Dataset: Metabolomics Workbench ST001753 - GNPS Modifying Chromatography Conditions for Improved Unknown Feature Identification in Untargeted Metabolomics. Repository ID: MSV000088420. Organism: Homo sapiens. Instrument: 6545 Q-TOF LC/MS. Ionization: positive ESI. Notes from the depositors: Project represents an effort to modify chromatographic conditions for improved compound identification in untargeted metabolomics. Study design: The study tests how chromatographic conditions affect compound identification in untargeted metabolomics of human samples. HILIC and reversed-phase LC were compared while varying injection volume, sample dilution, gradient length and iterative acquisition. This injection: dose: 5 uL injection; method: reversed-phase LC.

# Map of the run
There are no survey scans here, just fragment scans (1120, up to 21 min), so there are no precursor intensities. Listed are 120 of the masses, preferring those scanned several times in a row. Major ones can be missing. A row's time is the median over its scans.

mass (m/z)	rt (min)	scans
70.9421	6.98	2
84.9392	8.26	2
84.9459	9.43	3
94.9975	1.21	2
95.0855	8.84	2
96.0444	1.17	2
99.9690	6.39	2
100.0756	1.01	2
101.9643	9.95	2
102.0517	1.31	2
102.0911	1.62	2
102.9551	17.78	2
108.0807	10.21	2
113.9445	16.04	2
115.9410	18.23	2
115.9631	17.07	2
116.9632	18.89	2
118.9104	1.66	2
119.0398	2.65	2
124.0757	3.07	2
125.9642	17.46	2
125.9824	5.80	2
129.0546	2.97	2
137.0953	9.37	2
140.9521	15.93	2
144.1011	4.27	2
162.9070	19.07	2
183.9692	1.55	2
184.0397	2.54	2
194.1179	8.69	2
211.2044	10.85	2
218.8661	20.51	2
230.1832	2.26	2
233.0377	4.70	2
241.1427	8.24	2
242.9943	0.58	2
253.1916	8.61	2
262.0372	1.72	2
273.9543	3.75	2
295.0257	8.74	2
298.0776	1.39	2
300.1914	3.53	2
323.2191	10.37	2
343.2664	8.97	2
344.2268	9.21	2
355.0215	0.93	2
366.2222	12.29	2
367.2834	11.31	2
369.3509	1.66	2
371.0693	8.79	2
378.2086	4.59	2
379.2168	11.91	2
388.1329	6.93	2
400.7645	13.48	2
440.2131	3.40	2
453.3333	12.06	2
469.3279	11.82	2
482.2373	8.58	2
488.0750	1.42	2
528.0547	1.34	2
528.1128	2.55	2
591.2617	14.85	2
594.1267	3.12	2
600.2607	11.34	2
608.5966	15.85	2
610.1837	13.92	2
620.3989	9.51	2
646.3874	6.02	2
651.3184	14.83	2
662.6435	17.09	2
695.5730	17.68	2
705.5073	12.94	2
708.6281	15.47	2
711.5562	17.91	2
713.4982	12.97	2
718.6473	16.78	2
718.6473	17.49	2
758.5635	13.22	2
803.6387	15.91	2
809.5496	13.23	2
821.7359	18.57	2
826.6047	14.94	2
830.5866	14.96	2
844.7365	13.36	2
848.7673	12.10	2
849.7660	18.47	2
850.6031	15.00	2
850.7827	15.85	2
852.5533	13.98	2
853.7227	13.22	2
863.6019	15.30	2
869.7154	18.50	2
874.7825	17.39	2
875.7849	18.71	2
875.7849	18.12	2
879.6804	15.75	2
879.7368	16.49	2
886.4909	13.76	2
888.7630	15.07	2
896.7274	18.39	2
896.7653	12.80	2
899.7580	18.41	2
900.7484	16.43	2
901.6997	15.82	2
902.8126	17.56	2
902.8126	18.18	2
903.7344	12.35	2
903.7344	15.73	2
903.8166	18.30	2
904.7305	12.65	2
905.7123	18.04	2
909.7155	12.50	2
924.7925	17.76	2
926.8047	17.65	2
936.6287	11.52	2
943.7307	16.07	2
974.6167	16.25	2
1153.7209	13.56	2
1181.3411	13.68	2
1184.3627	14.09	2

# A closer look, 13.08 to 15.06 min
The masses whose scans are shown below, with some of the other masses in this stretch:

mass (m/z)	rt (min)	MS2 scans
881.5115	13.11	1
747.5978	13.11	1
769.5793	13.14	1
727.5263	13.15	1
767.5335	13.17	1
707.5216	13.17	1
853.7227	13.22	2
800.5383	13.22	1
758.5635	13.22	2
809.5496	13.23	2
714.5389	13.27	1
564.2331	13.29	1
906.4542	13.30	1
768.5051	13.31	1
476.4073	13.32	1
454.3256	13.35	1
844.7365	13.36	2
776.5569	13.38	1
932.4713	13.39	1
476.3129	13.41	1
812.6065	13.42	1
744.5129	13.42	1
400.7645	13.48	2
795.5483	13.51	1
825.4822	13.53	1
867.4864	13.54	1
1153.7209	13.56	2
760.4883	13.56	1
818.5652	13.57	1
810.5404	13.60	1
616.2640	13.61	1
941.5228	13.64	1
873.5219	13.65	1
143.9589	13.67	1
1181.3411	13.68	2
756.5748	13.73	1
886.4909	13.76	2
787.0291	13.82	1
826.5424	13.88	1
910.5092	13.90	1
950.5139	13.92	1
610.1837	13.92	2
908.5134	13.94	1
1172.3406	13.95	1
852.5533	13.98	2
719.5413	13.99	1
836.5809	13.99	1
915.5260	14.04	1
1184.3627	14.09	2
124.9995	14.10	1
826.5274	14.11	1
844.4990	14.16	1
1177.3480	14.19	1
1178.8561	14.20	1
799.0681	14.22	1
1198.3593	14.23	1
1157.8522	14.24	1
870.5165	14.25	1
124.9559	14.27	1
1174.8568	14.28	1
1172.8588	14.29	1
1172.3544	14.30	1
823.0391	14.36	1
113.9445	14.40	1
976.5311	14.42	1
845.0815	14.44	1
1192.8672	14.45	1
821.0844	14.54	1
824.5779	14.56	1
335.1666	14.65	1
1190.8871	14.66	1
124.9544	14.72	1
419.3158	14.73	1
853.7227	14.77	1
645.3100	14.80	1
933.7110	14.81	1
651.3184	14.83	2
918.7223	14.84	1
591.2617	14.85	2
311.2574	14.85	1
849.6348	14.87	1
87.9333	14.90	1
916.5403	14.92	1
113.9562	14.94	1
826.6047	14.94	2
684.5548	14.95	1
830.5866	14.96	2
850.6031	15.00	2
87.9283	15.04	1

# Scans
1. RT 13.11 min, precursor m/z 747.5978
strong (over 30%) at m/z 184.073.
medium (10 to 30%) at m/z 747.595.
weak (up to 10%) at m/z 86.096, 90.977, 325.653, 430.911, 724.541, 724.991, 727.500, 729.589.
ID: Fragments with one fitting formula: 86.096 C5H12N+. Ranked ion formulas (unconfirmed): C41H84N2O7P+ 0.33. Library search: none.

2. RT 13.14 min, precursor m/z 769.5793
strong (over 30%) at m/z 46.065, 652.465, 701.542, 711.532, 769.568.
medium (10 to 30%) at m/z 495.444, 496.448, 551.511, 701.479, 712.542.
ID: Fragments with one fitting formula: 46.065 C2H8N+. No confident formula. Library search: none.

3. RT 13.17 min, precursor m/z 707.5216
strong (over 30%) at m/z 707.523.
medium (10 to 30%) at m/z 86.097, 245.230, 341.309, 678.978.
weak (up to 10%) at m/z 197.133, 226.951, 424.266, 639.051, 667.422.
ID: Fragments with one fitting formula: 86.097 C5H12N+. No confident formula. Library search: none.

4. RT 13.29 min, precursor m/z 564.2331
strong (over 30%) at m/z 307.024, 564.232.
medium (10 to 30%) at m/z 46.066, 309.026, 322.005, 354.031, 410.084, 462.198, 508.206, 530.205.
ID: Fragments with one fitting formula: 46.066 C2H8N+. No confident formula. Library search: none.

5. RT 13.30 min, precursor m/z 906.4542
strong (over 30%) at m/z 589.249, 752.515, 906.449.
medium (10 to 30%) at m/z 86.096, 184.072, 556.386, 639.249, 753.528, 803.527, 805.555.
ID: Fragments with one fitting formula: 86.096 C5H12N+. No confident formula. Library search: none.

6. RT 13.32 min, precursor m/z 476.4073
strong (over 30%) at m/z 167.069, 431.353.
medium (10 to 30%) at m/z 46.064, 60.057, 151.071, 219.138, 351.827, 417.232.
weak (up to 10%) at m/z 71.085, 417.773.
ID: Fragments with one fitting formula: 71.085 C5H11+, 46.064 C2H8N+. Ranked ion formulas (unconfirmed): C30H54NO3+ 0.31. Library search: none.

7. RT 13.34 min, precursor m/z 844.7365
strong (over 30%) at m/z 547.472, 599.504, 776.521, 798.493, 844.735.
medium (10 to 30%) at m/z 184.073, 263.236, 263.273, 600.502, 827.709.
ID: Lipid: TG 50:4 (C53H94O6, [M+NH4]+).
Annotated peaks:
  844.735 precursor
  827.709 C53H95O6+
  600.502 C38H66NO4+
  599.504 C39H67O4+
  547.472 C35H63O4+
  263.273 C19H35+
  263.236 C18H31O+

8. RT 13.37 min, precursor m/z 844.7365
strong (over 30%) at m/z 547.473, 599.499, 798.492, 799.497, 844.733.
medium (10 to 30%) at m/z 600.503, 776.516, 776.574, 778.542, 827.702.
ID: [M+NH4]+ of TG 50:4, C53H94O6 (rule-based lipid annotation).
Annotated peaks:
  844.733 precursor
  599.499 C39H67O4+
  547.473 C35H63O4+

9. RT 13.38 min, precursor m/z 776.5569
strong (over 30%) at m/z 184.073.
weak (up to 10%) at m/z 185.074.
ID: The ion is C45H79NO7P+. Class: Glycerophospholipids.
Annotated peaks:
  184.073 C5H15NO4P+

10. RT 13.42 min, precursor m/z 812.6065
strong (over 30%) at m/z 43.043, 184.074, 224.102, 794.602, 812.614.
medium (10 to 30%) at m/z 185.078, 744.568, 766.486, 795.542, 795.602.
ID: Tentative composition C46H85NO8P+. What was isolated is the M+2 isotope of that ion.

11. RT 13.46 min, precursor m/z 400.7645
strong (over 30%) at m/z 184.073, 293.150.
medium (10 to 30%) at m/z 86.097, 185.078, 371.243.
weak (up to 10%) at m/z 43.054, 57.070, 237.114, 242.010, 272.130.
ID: Fragments with one fitting formula: 86.097 C5H12N+, 57.070 C4H9+, 43.054 C3H7+. No confident formula. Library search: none.

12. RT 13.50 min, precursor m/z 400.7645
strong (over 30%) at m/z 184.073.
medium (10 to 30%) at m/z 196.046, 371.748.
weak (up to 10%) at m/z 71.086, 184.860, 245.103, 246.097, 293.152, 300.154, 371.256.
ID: Fragments with one fitting formula: 71.086 C5H11+. No confident formula. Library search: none.

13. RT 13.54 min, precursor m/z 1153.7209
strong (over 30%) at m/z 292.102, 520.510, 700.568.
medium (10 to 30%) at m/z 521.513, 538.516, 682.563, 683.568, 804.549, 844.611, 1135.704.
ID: Ion C57H105N2O21+, likely [M+H]+ of C57H104N2O21; structure open. Class: Sphingolipids.
Annotated peaks:
  1135.704 C57H103N2O20+
  844.611 C46H86NO12+
  804.549 C42H78NO13+
  700.568 C40H78NO8+
  682.563 C40H76NO7+
  292.102 C11H18NO8+
Possible structures for C57H104N2O21 [M+H]+ (probability):
  51% GM3 d18:1/16:0, CCCCCCCCCCCCCC=CC(O)C(COC1OC(CO)C(OC2OC(CO)C(O)C(OC3(C(=O)O)CC(O)C(NC(C)=O)C(C(O)C(O)CO)O3)C2O)C(O)C1O)NC(=O)CCCCCCCCCCCCCCC
  5% GM3 d20:1/14:0, CCCCCCCCCCCCCCCC=CC(O)C(COC1OC(CO)C(OC2OC(CO)C(O)C(OC3(C(=O)O)CC(O)C(NC(C)=O)C(C(O)C(O)CO)O3)C2O)C(O)C1O)NC(=O)CCCCCCCCCCCCC
  3% CCCCCCCCCCCCCC=CC(O)C(COC1OC(CO)C(O)C(OC2OC(CO)C(O)C(OC3(C(=O)O)CC(O)C(NC(C)=O)C(C(O)C(O)CO)O3)C2O)C1O)NC(=O)CCCCCCCCCCCCCCC
  41% something else

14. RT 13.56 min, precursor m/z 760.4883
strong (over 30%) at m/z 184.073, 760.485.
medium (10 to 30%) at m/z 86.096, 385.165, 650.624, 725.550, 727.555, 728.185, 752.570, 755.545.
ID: Tentative composition C41H72NNaO8P+.

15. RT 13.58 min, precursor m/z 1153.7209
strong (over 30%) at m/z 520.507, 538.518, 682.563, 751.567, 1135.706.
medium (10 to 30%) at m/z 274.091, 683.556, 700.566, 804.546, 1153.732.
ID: Ion C57H105N2O21+, likely [M+H]+ of C57H104N2O21; structure open. Class: Sphingolipids.
Annotated peaks:
  1153.732 precursor
  1135.706 C57H103N2O20+
  804.546 C42H78NO13+
  700.566 C44H76O6+•
  682.563 C40H76NO7+
  274.091 C11H16NO7+
Possible structures for C57H104N2O21 [M+H]+ (probability):
  38% GM3 d18:1/16:0, CCCCCCCCCCCCCC=CC(O)C(COC1OC(CO)C(OC2OC(CO)C(O)C(OC3(C(=O)O)CC(O)C(NC(C)=O)C(C(O)C(O)CO)O3)C2O)C(O)C1O)NC(=O)CCCCCCCCCCCCCCC
  10% GM3 d18:0/16:1, CCCCCCC=CCCCCCCCC(=O)NC(COC1OC(CO)C(OC2OC(CO)C(O)C(OC3(C(=O)O)CC(O)C(NC(C)=O)C(C(O)C(O)CO)O3)C2O)C(O)C1O)C(O)CCCCCCCCCCCCCCC
  8% GM3 d20:1/14:0, CCCCCCCCCCCCCCCC=CC(O)C(COC1OC(CO)C(OC2OC(CO)C(O)C(OC3(C(=O)O)CC(O)C(NC(C)=O)C(C(O)C(O)CO)O3)C2O)C(O)C1O)NC(=O)CCCCCCCCCCCCC
  5% GM3 d20:0/14:1, CCCCC=CCCCCCCCC(=O)NC(COC1OC(CO)C(OC2OC(CO)C(O)C(OC3(C(=O)O)CC(O)C(NC(C)=O)C(C(O)C(O)CO)O3)C2O)C(O)C1O)C(O)CCCCCCCCCCCCCCCCC
  39% something else

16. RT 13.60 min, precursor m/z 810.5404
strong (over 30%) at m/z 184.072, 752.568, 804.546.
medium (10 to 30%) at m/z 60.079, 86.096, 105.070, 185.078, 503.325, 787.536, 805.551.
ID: Fragments with one fitting formula: 105.070 C8H9+, 86.096 C5H12N+. No confident formula. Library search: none.

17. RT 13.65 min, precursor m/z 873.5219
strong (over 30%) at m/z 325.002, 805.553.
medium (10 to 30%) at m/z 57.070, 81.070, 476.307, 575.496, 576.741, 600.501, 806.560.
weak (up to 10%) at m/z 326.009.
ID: Fragments with one fitting formula: 81.070 C6H9+, 57.070 C4H9+. No confident formula. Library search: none.

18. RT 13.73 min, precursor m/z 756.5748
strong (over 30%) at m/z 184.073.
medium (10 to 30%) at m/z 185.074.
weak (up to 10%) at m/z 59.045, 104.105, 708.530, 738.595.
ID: Tentatively the lipid SM 37:4;O3 (C42H79N2O7P, [M+H]+). What was isolated is the M+1 isotope of that ion.

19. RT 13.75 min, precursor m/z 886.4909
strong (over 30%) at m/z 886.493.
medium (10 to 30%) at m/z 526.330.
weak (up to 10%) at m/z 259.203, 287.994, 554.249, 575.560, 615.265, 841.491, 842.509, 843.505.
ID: No confident formula. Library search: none.

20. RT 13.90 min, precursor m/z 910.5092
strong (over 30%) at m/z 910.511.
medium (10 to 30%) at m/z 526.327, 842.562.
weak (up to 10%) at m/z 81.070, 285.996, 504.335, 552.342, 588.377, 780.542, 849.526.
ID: Fragments with one fitting formula: 81.070 C6H9+. No confident formula. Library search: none.

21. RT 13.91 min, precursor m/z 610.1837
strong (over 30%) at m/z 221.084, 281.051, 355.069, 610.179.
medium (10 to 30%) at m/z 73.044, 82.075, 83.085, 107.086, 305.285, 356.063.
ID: Fragments with one fitting formula: 107.086 C8H11+, 83.085 C6H11+. No confident formula. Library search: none.

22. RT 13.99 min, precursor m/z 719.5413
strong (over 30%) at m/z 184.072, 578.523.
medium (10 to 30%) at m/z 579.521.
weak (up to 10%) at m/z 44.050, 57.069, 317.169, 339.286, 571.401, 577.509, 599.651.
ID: Losses from the precursor: C2H8NO4P to 578.523. Fragments with one fitting formula: 57.069 C4H9+, 44.050 C2H6N+. No confident formula. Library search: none.

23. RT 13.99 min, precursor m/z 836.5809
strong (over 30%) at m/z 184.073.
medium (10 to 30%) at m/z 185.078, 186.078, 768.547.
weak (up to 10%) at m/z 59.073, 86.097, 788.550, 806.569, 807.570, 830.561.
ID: Tentative composition C47H83NO9P+.
Annotated peaks:
  806.569 C46H81NO8P+
  184.073 C5H15NO4P+
  86.097 C5H12N+

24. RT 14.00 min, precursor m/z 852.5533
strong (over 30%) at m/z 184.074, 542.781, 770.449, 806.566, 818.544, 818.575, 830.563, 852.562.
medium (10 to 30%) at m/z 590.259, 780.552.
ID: Fragments are those of a phosphatidylcholine. Mass fits PC 42:11, C50H78NO8P, as [M+H]+.

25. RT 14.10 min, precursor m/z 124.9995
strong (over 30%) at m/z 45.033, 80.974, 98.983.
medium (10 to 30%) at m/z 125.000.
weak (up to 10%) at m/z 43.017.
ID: Ion C2H6O4P+, likely [M+H]+ of C2H5O4P; structure open.
Annotated peaks:
  125.000 precursor
  98.983 H4O4P+
  80.974 H2O3P+
  45.033 C2H5O+
  43.017 C2H3O+
Possible structures (probability):
  22% O=P1(O)OCCO1 as [M+H]+
  8% 2-Hydroxyethyl phosphate, O=P(O)(O)OCCO as [M+H-H2O]+
  70% something else

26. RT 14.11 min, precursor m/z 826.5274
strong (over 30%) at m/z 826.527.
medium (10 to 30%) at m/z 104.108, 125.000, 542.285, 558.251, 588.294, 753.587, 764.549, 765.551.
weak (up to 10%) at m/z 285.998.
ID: Fragments with one fitting formula: 104.108 C5H14NO+. Often a marker: 104.108 (choline); isomers are possible. No confident formula. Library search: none.

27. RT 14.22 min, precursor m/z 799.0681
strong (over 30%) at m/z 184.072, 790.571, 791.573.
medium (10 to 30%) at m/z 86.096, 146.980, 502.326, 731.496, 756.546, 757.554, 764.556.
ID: Fragments with one fitting formula: 86.096 C5H12N+. No confident formula. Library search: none.

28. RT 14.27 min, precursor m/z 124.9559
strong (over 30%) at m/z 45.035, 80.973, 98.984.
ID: Likely inorganic or metal-containing ion.

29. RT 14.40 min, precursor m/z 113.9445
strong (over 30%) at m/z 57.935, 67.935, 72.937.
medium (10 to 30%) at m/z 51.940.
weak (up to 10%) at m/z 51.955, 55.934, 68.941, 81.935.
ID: Likely inorganic or metal-containing ion.

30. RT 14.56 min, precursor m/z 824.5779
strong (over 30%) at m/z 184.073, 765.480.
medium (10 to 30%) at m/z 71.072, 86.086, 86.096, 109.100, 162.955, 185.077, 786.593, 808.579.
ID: Likely the lipid PC 38:5;O (C46H82NO9P, [M+H]+).

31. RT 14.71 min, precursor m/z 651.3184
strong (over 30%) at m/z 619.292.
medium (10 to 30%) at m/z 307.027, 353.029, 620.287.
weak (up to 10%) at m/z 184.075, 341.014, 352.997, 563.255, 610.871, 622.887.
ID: Tentative composition C38H43N4O6+. Class: Tetrapyrroles and derivatives.
Annotated peaks:
  619.292 C37H39N4O5+
  563.255 C35H35N2O5+
  184.075 C12H10NO+
Possible structures for C38H42N4O6 [M+H]+ (probability):
  10% C=Cc1c2[nH]c(c1C)C=C1NC(=C3c4[nH]c(c(C)c4C(=O)C3C(=O)OC)C=c3[nH]c(c(C=O)c3CC)=C2)C(CCC(=O)OCCC)C1C
  4% CCc1c(C)c2cc3[nH]c(cc4nc(c5c6nc(cc1[nH]2)C(C)=C6C1(C5)OCCO1)C(CCC(=O)OC)C4C)c(C)c3C=CC(=O)OC
  86% something else

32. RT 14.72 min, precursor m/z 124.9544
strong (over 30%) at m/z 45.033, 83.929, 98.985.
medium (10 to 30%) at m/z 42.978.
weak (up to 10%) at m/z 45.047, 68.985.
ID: Likely inorganic or metal-containing ion.

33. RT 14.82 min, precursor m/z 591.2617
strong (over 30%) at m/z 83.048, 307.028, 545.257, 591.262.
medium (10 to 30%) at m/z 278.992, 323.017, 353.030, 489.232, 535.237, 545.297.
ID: Losses from the precursor: CH2O2 to 545.257. No confident formula. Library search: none.

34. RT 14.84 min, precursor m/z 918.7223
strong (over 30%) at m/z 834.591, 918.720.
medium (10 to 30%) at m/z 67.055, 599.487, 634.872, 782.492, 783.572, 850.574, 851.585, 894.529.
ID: Fragments with one fitting formula: 67.055 C5H7+. No confident formula. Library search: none.

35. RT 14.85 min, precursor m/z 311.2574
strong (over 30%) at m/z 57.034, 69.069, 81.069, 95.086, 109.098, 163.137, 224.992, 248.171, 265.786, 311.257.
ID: Tentative composition C19H35O3+. Much of the strong signal is not assigned to this ion.

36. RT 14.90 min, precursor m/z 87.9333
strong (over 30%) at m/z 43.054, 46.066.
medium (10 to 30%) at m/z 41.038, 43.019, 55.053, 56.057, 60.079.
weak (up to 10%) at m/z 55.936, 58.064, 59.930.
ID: No confident formula. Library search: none.

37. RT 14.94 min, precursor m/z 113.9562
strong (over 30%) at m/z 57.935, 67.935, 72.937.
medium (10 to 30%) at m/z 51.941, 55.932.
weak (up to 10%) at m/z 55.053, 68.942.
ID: Likely inorganic or metal-containing ion.

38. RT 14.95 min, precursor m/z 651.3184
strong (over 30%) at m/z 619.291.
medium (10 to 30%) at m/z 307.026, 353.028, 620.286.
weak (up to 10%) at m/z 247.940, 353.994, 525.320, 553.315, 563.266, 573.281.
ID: Tentative composition C38H43N4O6+. Class: Tetrapyrroles and derivatives.
Annotated peaks:
  619.291 C37H39N4O5+
  563.266 C34H35N4O4+
  553.315 C34H41N4O3+
Possible structures for C38H42N4O6 [M+H]+ (probability):
  10% C=Cc1c2[nH]c(c1C)C=C1NC(=C3c4[nH]c(c(C)c4C(=O)C3C(=O)OC)C=c3[nH]c(c(C=O)c3CC)=C2)C(CCC(=O)OCCC)C1C
  4% CCc1c(C)c2cc3[nH]c(cc4nc(c5c6nc(cc1[nH]2)C(C)=C6C1(C5)OCCO1)C(CCC(=O)OC)C4C)c(C)c3C=CC(=O)OC
  86% something else

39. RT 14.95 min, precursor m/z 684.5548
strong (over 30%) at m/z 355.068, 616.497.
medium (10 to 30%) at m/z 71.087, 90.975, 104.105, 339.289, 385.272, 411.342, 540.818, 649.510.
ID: Tentative composition C43H74NO5+.

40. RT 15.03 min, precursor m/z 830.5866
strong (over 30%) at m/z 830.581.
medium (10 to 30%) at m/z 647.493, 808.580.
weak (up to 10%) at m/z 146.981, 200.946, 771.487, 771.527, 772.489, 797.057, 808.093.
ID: No confident formula. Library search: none.

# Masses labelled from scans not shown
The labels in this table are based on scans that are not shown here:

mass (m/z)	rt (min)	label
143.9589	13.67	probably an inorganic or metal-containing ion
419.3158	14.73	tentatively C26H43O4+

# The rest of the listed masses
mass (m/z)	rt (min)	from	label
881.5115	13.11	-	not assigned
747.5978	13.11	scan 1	not assigned
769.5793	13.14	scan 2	not assigned
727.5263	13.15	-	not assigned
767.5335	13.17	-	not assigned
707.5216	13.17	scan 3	not assigned
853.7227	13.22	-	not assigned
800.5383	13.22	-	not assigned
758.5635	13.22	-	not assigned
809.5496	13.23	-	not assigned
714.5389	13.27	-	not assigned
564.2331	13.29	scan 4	not assigned
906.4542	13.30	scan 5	not assigned
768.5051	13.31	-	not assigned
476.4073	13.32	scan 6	not assigned
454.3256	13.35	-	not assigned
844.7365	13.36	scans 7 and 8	TG 50:4, C53H94O6 [M+NH4]+
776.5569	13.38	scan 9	C45H79NO7P+
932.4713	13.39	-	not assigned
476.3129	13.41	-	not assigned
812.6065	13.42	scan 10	perhaps an isotope peak of C46H85NO8P+
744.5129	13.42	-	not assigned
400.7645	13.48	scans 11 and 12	not assigned
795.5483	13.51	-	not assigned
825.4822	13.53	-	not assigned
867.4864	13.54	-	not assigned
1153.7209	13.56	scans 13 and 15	probably C57H104N2O21 [M+H]+
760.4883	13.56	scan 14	tentatively C41H72NNaO8P+
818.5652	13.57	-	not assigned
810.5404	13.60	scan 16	not assigned
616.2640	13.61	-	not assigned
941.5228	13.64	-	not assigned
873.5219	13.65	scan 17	not assigned
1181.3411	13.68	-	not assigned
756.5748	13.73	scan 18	perhaps an isotope peak of C42H80N2O7P+
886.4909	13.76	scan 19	not assigned
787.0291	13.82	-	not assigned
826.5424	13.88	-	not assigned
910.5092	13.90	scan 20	not assigned
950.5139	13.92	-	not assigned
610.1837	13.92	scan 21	not assigned
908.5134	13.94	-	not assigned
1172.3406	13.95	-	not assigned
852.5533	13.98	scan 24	PC 42:11, C50H78NO8P [M+H]+
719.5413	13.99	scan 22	not assigned
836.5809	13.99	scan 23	tentatively C47H83NO9P+
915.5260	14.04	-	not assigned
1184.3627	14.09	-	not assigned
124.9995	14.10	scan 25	probably C2H5O4P [M+H]+
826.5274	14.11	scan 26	not assigned
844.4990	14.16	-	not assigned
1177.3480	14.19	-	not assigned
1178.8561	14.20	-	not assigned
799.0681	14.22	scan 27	not assigned
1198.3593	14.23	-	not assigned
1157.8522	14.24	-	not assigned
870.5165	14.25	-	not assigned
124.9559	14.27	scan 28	probably an inorganic or metal-containing ion
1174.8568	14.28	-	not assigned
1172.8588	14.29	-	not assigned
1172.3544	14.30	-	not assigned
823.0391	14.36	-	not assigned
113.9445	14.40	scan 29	probably an inorganic or metal-containing ion
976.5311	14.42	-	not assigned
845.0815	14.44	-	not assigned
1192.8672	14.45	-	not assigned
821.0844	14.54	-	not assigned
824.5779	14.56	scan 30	likely PC 38:5;O, C46H82NO9P [M+H]+
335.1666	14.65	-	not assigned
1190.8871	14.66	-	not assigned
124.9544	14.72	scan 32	probably an inorganic or metal-containing ion
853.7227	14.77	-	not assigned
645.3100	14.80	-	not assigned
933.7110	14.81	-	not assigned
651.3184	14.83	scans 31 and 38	tentatively C38H43N4O6+
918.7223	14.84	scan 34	not assigned
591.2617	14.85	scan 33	not assigned
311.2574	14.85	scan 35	tentatively C19H35O3+ (the spectrum may be mixed)
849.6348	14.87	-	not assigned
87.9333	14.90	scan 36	not assigned
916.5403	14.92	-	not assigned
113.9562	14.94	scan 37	probably an inorganic or metal-containing ion
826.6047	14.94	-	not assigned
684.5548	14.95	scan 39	tentatively C43H74NO5+
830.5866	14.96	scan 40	not assigned
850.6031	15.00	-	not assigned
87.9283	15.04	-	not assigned